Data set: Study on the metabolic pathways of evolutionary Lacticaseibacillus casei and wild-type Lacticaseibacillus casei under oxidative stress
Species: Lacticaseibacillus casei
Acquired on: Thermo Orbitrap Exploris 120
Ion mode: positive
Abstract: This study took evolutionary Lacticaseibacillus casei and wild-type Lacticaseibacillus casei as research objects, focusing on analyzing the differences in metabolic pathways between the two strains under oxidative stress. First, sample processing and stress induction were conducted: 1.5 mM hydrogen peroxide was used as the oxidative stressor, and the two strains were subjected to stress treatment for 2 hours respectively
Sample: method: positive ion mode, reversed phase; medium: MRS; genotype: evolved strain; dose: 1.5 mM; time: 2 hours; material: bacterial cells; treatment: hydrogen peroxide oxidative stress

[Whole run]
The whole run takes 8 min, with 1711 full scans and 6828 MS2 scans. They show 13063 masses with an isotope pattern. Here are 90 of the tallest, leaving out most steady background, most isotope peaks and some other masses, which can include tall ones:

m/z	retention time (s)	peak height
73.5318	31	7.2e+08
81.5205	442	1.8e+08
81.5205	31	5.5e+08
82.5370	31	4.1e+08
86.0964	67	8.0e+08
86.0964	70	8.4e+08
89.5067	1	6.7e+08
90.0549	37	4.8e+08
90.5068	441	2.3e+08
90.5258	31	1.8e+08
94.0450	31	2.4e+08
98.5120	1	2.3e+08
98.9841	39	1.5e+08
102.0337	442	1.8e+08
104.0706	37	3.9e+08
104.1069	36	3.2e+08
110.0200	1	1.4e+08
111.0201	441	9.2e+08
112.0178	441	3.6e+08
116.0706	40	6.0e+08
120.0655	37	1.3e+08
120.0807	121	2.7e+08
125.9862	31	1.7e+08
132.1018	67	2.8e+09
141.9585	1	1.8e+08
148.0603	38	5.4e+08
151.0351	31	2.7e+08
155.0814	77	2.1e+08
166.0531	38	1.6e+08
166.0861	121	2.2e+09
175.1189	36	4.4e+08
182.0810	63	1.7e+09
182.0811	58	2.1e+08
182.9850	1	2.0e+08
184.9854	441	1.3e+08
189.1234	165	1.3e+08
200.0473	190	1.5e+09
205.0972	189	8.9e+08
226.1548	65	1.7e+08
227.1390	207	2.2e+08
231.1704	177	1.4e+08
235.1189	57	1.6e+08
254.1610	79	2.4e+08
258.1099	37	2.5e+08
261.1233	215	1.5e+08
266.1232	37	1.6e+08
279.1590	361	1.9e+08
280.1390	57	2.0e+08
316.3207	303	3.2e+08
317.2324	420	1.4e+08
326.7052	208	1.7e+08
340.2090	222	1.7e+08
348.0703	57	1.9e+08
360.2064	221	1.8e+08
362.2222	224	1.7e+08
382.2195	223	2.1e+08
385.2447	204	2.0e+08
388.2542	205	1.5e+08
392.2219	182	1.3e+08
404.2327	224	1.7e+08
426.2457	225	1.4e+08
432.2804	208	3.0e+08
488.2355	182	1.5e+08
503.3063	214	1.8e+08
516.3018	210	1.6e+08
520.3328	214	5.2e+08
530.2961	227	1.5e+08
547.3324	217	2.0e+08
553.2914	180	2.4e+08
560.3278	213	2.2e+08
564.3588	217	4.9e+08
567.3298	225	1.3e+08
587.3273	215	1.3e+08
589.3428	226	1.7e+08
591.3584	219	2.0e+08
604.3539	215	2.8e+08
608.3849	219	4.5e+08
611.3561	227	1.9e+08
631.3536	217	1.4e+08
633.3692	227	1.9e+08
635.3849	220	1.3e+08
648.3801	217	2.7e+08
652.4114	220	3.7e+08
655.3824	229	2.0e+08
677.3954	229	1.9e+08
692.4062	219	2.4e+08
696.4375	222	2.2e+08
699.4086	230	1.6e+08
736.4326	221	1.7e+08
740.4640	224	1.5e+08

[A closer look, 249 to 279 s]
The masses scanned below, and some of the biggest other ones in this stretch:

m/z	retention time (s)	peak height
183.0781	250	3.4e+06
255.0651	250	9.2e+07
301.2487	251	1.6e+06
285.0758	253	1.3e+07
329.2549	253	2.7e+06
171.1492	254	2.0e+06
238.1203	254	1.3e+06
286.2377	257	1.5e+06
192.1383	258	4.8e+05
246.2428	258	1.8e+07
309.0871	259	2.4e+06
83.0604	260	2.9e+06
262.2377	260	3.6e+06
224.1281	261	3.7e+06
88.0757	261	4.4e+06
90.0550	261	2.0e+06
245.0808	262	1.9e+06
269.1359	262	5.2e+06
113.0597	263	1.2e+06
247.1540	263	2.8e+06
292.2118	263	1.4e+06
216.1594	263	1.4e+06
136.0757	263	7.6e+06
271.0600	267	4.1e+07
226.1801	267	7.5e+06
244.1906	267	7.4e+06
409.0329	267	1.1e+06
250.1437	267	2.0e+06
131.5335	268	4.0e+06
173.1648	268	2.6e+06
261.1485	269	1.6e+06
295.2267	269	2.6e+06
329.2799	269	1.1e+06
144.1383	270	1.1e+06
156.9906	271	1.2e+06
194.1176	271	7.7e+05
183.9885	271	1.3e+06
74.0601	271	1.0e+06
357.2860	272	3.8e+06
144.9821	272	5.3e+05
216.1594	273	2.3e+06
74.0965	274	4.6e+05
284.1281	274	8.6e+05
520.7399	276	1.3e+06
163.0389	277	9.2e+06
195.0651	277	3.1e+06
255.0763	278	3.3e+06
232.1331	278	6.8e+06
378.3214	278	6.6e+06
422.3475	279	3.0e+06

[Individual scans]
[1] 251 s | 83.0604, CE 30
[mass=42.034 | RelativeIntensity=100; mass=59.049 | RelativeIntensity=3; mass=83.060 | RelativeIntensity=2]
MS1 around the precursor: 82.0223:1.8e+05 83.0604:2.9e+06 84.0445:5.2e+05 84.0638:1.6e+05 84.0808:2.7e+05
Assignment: Ion formula C4H7N2+; adduct and structure open. Estimated probability 0.99.
Peaks: 42.034 = C2H4N+ (C2H3N lost) | 83.060 = C4H7N2+ (precursor)

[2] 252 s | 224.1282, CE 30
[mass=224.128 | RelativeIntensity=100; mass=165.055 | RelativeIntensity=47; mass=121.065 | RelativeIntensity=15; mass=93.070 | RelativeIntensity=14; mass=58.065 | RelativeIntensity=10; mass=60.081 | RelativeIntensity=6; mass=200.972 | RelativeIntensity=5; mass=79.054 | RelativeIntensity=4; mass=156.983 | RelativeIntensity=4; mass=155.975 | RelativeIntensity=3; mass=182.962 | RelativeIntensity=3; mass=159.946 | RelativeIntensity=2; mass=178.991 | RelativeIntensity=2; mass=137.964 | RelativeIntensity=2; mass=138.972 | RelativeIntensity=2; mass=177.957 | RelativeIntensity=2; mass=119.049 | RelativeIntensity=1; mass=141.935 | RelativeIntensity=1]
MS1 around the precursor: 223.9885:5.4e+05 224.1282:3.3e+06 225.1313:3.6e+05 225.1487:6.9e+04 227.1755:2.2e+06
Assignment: Ion formula C12H18NO3+; adduct and structure open. Estimated probability 1.00.
Peaks: 58.065 = C3H8N+ | 60.081 = C3H10N+ | 79.054 = C6H7+ | 93.070 = C7H9+ | 121.065 = C8H9O+ | 165.055 = C9H9O3+ (C3H9N lost) | 224.128 = C12H18NO3+ (precursor)

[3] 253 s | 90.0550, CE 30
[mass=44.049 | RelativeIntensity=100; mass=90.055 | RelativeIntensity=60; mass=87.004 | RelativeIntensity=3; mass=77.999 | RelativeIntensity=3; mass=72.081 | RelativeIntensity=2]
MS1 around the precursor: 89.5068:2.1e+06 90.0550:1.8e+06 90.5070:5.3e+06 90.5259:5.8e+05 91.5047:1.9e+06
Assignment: Ion formula C3H8NO2+; adduct and structure open. Possibly formed in the source. Estimated probability 1.00.
Peaks: 44.049 = C2H6N+ (CH2O2 lost) | 90.055 = C3H8NO2+ (precursor)

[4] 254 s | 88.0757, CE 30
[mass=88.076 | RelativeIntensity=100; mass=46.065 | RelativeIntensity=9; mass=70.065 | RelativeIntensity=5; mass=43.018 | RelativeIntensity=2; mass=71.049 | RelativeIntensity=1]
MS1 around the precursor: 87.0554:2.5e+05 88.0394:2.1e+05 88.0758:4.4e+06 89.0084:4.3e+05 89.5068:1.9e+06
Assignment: C4H10NO+; most likely C4H9NO as [M+H]+. No structure assigned. Estimated probability 0.99.
Candidates for C4H9NO [M+H]+, with the chance of each: Dimethylacetamide, CC(=O)N(C)C, p=21% | N-ethylacetamide, CCNC(C)=O, p=11% | other, p=68%
Peaks: 43.018 = C2H3O+ (C2H7N lost) | 46.065 = C2H8N+ (C2H2O lost) | 70.065 = C4H8N+ (H2O lost) | 71.049 = C4H7O+ (NH3 lost) | 88.076 = C4H10NO+ (precursor)

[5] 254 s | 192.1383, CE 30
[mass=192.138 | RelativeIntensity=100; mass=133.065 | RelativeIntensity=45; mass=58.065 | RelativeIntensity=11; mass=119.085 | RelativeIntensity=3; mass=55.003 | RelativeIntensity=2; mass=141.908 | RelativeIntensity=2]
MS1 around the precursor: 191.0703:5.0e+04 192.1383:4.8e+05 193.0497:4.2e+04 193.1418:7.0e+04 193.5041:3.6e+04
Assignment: Ion formula C12H18NO+; adduct and structure open. Estimated probability 1.00.
Candidates for C12H18NO [M]+, with the chance of each: (4-acetylphenyl)methyl-trimethylazanium, CC(=O)c1ccc(C[N+](C)(C)C)cc1, p=13% | other, p=87%
Peaks: 58.065 = C3H8N+ | 119.085 = C9H11+ (C3H7NO lost) | 133.065 = C9H9O+ (C3H9N lost) | 192.138 = C12H18NO+ (precursor)

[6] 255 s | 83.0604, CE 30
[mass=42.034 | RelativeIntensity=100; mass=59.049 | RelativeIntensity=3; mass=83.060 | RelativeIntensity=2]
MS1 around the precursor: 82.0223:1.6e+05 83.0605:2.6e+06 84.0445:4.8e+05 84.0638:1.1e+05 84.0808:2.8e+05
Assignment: Ion formula C4H7N2+; adduct and structure open. Estimated probability 0.99.
Peaks: 42.034 = C2H4N+ (C2H3N lost) | 83.060 = C4H7N2+ (precursor)

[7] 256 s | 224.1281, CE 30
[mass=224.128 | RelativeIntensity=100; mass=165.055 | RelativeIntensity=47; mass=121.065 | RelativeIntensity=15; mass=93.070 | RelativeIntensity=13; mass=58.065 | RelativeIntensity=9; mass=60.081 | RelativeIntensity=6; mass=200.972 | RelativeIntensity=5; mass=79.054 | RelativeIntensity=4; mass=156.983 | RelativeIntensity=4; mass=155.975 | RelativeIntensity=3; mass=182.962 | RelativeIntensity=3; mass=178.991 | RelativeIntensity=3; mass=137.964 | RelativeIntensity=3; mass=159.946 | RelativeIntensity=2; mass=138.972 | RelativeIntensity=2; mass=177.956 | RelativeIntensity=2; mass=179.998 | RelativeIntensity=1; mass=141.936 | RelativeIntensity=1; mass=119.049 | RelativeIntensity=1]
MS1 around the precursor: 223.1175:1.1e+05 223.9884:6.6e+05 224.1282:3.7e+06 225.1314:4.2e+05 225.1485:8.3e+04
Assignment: Ion formula C12H18NO3+; adduct and structure open. Estimated probability 1.00.
Peaks: 58.065 = C3H8N+ | 60.081 = C3H10N+ | 79.054 = C6H7+ | 93.070 = C7H9+ | 121.065 = C8H9O+ | 165.055 = C9H9O3+ (C3H9N lost) | 224.128 = C12H18NO3+ (precursor)

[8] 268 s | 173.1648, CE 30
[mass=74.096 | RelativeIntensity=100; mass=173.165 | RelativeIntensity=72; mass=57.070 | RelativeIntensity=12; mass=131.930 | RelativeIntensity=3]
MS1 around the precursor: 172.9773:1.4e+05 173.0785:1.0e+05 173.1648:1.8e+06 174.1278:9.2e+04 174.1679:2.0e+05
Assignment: C9H21N2O+; most likely C9H20N2O as [M+H]+. No structure assigned. Estimated probability 0.87.
Candidates for C9H20N2O [M+H]+, with the chance of each: N,N'-Dibutylurea, CCCCNC(=O)NCCCC, p=16% | other, p=84%
Peaks: 57.070 = C4H9+ | 74.096 = C4H12N+ (C5H9NO lost) | 173.165 = C9H21N2O+ (precursor)

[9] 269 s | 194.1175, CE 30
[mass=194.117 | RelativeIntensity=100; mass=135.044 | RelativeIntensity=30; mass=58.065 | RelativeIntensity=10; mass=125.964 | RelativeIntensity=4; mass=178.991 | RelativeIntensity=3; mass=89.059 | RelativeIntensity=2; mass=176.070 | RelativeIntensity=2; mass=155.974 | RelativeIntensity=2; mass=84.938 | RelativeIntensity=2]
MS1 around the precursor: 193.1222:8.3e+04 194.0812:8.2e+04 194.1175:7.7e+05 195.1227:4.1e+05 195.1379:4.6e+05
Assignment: Precursor loses C3H9N to 135.044. Low-mass fragments fit 89.059 C4H9O2+, 58.065 C3H8N+.

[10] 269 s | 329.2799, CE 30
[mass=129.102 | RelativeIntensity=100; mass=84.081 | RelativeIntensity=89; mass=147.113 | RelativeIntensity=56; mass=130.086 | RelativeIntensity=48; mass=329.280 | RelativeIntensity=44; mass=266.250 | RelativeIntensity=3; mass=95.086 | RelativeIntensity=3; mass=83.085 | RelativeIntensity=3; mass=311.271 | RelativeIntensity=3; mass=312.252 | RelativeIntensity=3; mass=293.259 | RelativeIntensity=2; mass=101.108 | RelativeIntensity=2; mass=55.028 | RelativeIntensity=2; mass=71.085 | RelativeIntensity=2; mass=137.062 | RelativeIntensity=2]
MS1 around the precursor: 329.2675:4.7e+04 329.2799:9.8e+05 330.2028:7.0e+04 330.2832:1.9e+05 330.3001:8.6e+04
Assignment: Tentatively Lauroyl Lysine, CCCCCCCCCCCC(=O)NCCCCC(N)C(=O)O or a related isomer (C18H36N2O3, [M+H]+). Estimated probability 0.62. Likely class: Carboxylic acids and derivatives.
Peaks: 84.081 = C5H10N+ | 129.102 = C6H13N2O+ | 130.086 = C6H12NO2+ | 147.113 = C6H15N2O2+ | 329.280 = C18H37N2O3+ (precursor)

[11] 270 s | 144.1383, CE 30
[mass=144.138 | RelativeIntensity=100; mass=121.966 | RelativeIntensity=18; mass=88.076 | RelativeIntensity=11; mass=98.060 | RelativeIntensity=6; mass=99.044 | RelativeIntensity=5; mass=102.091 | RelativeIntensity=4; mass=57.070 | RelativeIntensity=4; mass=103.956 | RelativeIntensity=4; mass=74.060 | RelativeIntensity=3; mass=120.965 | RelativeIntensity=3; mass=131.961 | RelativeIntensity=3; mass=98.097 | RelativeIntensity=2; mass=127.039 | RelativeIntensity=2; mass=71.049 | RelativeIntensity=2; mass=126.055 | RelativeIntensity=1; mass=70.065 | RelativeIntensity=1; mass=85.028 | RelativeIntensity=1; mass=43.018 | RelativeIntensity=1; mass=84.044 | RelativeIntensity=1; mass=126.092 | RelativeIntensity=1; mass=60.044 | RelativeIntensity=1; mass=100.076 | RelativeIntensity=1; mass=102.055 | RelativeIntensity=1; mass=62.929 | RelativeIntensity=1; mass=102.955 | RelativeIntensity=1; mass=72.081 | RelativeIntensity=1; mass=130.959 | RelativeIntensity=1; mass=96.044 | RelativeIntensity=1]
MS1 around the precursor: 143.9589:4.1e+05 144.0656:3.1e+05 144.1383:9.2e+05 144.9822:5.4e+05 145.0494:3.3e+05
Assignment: C8H18NO+; most likely C8H17NO as [M+H]+. No structure assigned. The spectrum may be mixed.

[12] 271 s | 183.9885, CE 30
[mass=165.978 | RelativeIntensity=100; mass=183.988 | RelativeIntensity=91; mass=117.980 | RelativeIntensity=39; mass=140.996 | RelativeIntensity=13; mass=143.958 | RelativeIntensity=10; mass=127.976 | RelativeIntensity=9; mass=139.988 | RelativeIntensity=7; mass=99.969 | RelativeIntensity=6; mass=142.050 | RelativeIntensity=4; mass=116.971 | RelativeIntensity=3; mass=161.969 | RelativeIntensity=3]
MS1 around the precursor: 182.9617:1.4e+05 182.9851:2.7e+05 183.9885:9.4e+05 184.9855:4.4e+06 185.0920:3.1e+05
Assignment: Likely inorganic or metal-containing ion. Estimated probability 0.80.

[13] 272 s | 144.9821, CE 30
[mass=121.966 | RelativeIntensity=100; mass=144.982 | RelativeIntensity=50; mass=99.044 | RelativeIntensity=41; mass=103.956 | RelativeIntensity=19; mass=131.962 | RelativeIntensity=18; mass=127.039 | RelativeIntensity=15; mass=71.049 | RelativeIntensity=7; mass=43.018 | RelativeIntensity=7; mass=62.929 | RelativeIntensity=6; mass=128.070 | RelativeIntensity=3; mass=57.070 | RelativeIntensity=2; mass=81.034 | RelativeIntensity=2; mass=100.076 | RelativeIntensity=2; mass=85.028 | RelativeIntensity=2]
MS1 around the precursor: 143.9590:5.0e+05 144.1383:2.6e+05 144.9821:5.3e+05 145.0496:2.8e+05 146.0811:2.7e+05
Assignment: Likely inorganic or metal-containing ion. Estimated probability 0.80.

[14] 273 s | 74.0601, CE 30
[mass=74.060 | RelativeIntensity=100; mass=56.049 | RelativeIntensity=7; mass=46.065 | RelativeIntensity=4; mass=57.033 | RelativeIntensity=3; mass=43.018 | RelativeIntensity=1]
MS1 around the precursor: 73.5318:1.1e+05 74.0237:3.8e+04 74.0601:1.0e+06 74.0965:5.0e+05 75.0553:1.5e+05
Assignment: C3H8NO+; most likely C3H7NO as [M+H]+. No structure assigned. Estimated probability 0.88.
Candidates for C3H7NO [M+H]+, with the chance of each: Aminoacetone, CC(=O)CN, p=24% | Propanamide, CCC(N)=O, p=9% | 2-aminoprop-2-en-1-ol, C=C(N)CO, p=3% | other, p=64%
Peaks: 43.018 = C2H3O+ (CH5N lost) | 46.065 = C2H8N+ (CO lost) | 56.049 = C3H6N+ (H2O lost) | 57.033 = C3H5O+ (NH3 lost) | 74.060 = C3H8NO+ (precursor)

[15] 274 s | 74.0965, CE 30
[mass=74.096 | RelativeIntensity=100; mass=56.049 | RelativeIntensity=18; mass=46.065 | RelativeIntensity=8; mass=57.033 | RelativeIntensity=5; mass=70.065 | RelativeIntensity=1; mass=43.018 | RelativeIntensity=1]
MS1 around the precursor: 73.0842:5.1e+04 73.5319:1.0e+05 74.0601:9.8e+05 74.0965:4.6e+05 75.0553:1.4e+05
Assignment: Ion formula C4H12N+; adduct and structure open. Possibly formed in the source. The spectrum may be mixed.

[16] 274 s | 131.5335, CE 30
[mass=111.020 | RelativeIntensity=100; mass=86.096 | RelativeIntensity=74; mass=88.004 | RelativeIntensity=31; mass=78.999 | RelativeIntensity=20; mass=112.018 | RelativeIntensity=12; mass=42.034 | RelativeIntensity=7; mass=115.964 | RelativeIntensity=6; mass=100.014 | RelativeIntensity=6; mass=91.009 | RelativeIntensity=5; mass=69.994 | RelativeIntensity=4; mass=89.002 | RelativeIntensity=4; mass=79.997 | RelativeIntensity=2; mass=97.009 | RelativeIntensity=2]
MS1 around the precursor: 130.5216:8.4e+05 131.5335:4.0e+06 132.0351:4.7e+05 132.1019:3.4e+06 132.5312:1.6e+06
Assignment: Not annotated. The spectrum may be mixed.

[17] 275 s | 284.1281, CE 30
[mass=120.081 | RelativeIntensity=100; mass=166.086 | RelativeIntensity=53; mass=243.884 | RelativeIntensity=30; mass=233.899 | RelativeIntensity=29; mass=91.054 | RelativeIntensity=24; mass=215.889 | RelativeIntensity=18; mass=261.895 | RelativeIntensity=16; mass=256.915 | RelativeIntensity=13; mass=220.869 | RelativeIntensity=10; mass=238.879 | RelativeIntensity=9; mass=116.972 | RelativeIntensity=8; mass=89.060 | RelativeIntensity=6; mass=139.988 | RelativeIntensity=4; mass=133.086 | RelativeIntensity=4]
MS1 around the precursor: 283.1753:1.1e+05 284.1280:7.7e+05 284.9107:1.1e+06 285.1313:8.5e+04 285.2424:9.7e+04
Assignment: [M+H]+ of C17H17NO3; best candidate, uncertain: O=C(Cc1ccccc1)NC(Cc1ccccc1)C(=O)O. Estimated probability 0.67. Likely class: Carboxylic acids and derivatives. The spectrum may be mixed.
Candidates for C17H17NO3 [M+H]+, with the chance of each: O=C(Cc1ccccc1)NC(Cc1ccccc1)C(=O)O, p=67% | other, p=33%
Peaks: 91.054 = C7H7+ | 120.081 = C8H10N+ | 166.086 = C9H12NO2+

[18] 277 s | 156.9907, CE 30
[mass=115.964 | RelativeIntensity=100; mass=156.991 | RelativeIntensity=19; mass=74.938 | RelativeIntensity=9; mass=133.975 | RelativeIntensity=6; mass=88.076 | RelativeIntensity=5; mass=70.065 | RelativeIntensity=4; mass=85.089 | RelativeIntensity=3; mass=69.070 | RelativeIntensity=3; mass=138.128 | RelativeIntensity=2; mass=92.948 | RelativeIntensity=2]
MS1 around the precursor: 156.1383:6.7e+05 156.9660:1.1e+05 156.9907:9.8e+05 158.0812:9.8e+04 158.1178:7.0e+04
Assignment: Likely inorganic or metal-containing ion. Estimated probability 0.80.

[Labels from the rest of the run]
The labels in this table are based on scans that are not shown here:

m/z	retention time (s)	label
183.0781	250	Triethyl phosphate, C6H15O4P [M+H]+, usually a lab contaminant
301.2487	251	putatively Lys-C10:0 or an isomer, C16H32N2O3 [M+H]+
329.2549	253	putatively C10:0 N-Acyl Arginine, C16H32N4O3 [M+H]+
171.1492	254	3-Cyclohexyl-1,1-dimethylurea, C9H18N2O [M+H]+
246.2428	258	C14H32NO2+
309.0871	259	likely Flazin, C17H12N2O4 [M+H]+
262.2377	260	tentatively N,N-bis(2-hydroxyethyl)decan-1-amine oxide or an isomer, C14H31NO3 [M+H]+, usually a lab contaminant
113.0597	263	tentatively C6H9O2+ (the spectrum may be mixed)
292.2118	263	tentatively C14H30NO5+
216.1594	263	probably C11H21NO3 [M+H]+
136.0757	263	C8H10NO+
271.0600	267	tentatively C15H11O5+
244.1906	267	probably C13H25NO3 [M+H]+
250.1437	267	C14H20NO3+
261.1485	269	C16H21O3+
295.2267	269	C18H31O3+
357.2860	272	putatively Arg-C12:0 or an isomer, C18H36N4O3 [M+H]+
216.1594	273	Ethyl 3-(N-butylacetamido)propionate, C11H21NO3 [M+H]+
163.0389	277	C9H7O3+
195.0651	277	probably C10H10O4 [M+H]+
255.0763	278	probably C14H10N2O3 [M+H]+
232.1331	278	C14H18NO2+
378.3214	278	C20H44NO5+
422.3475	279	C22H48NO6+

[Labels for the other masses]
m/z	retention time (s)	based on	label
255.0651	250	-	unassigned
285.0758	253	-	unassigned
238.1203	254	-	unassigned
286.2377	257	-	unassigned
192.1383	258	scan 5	C12H18NO+
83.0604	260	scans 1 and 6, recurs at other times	C4H7N2+ (perhaps background, or a peak's tail)
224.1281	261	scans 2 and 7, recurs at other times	C12H18NO3+ (perhaps background, or a peak's tail)
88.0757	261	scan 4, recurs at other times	probably C4H9NO [M+H]+ (perhaps background, or a peak's tail)
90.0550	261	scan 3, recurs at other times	C3H8NO2+ (perhaps background, or a peak's tail)
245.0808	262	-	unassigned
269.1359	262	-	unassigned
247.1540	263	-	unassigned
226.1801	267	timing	probably [M+H-H2O]+ of the molecule that gives 244.1906 (C13H25NO3)
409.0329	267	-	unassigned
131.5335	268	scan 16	unassigned
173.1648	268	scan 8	probably C9H20N2O [M+H]+
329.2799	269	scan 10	tentatively Lauroyl Lysine or an isomer, C18H36N2O3 [M+H]+
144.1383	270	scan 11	probably C8H17NO [M+H]+ (the spectrum may be mixed)
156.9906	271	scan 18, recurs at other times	probably an inorganic or metal-containing ion (perhaps background, or a peak's tail)
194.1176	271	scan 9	unassigned
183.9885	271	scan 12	probably an inorganic or metal-containing ion
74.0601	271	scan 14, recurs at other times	probably C3H7NO [M+H]+ (perhaps background, or a peak's tail)
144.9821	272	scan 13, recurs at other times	probably an inorganic or metal-containing ion (perhaps background, or a peak's tail)
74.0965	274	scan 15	probably C4H12N+ (the spectrum may be mixed)
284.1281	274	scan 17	tentatively O=C(Cc1ccccc1)NC(Cc1ccccc1)C(=O)O, C17H17NO3 [M+H]+ (the spectrum may be mixed)
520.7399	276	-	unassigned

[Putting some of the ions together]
- At 267 s, 2 masses probably come from one molecule, C13H25NO3: 244.1906 [M+H]+ and 226.1801 [M+H-H2O]+.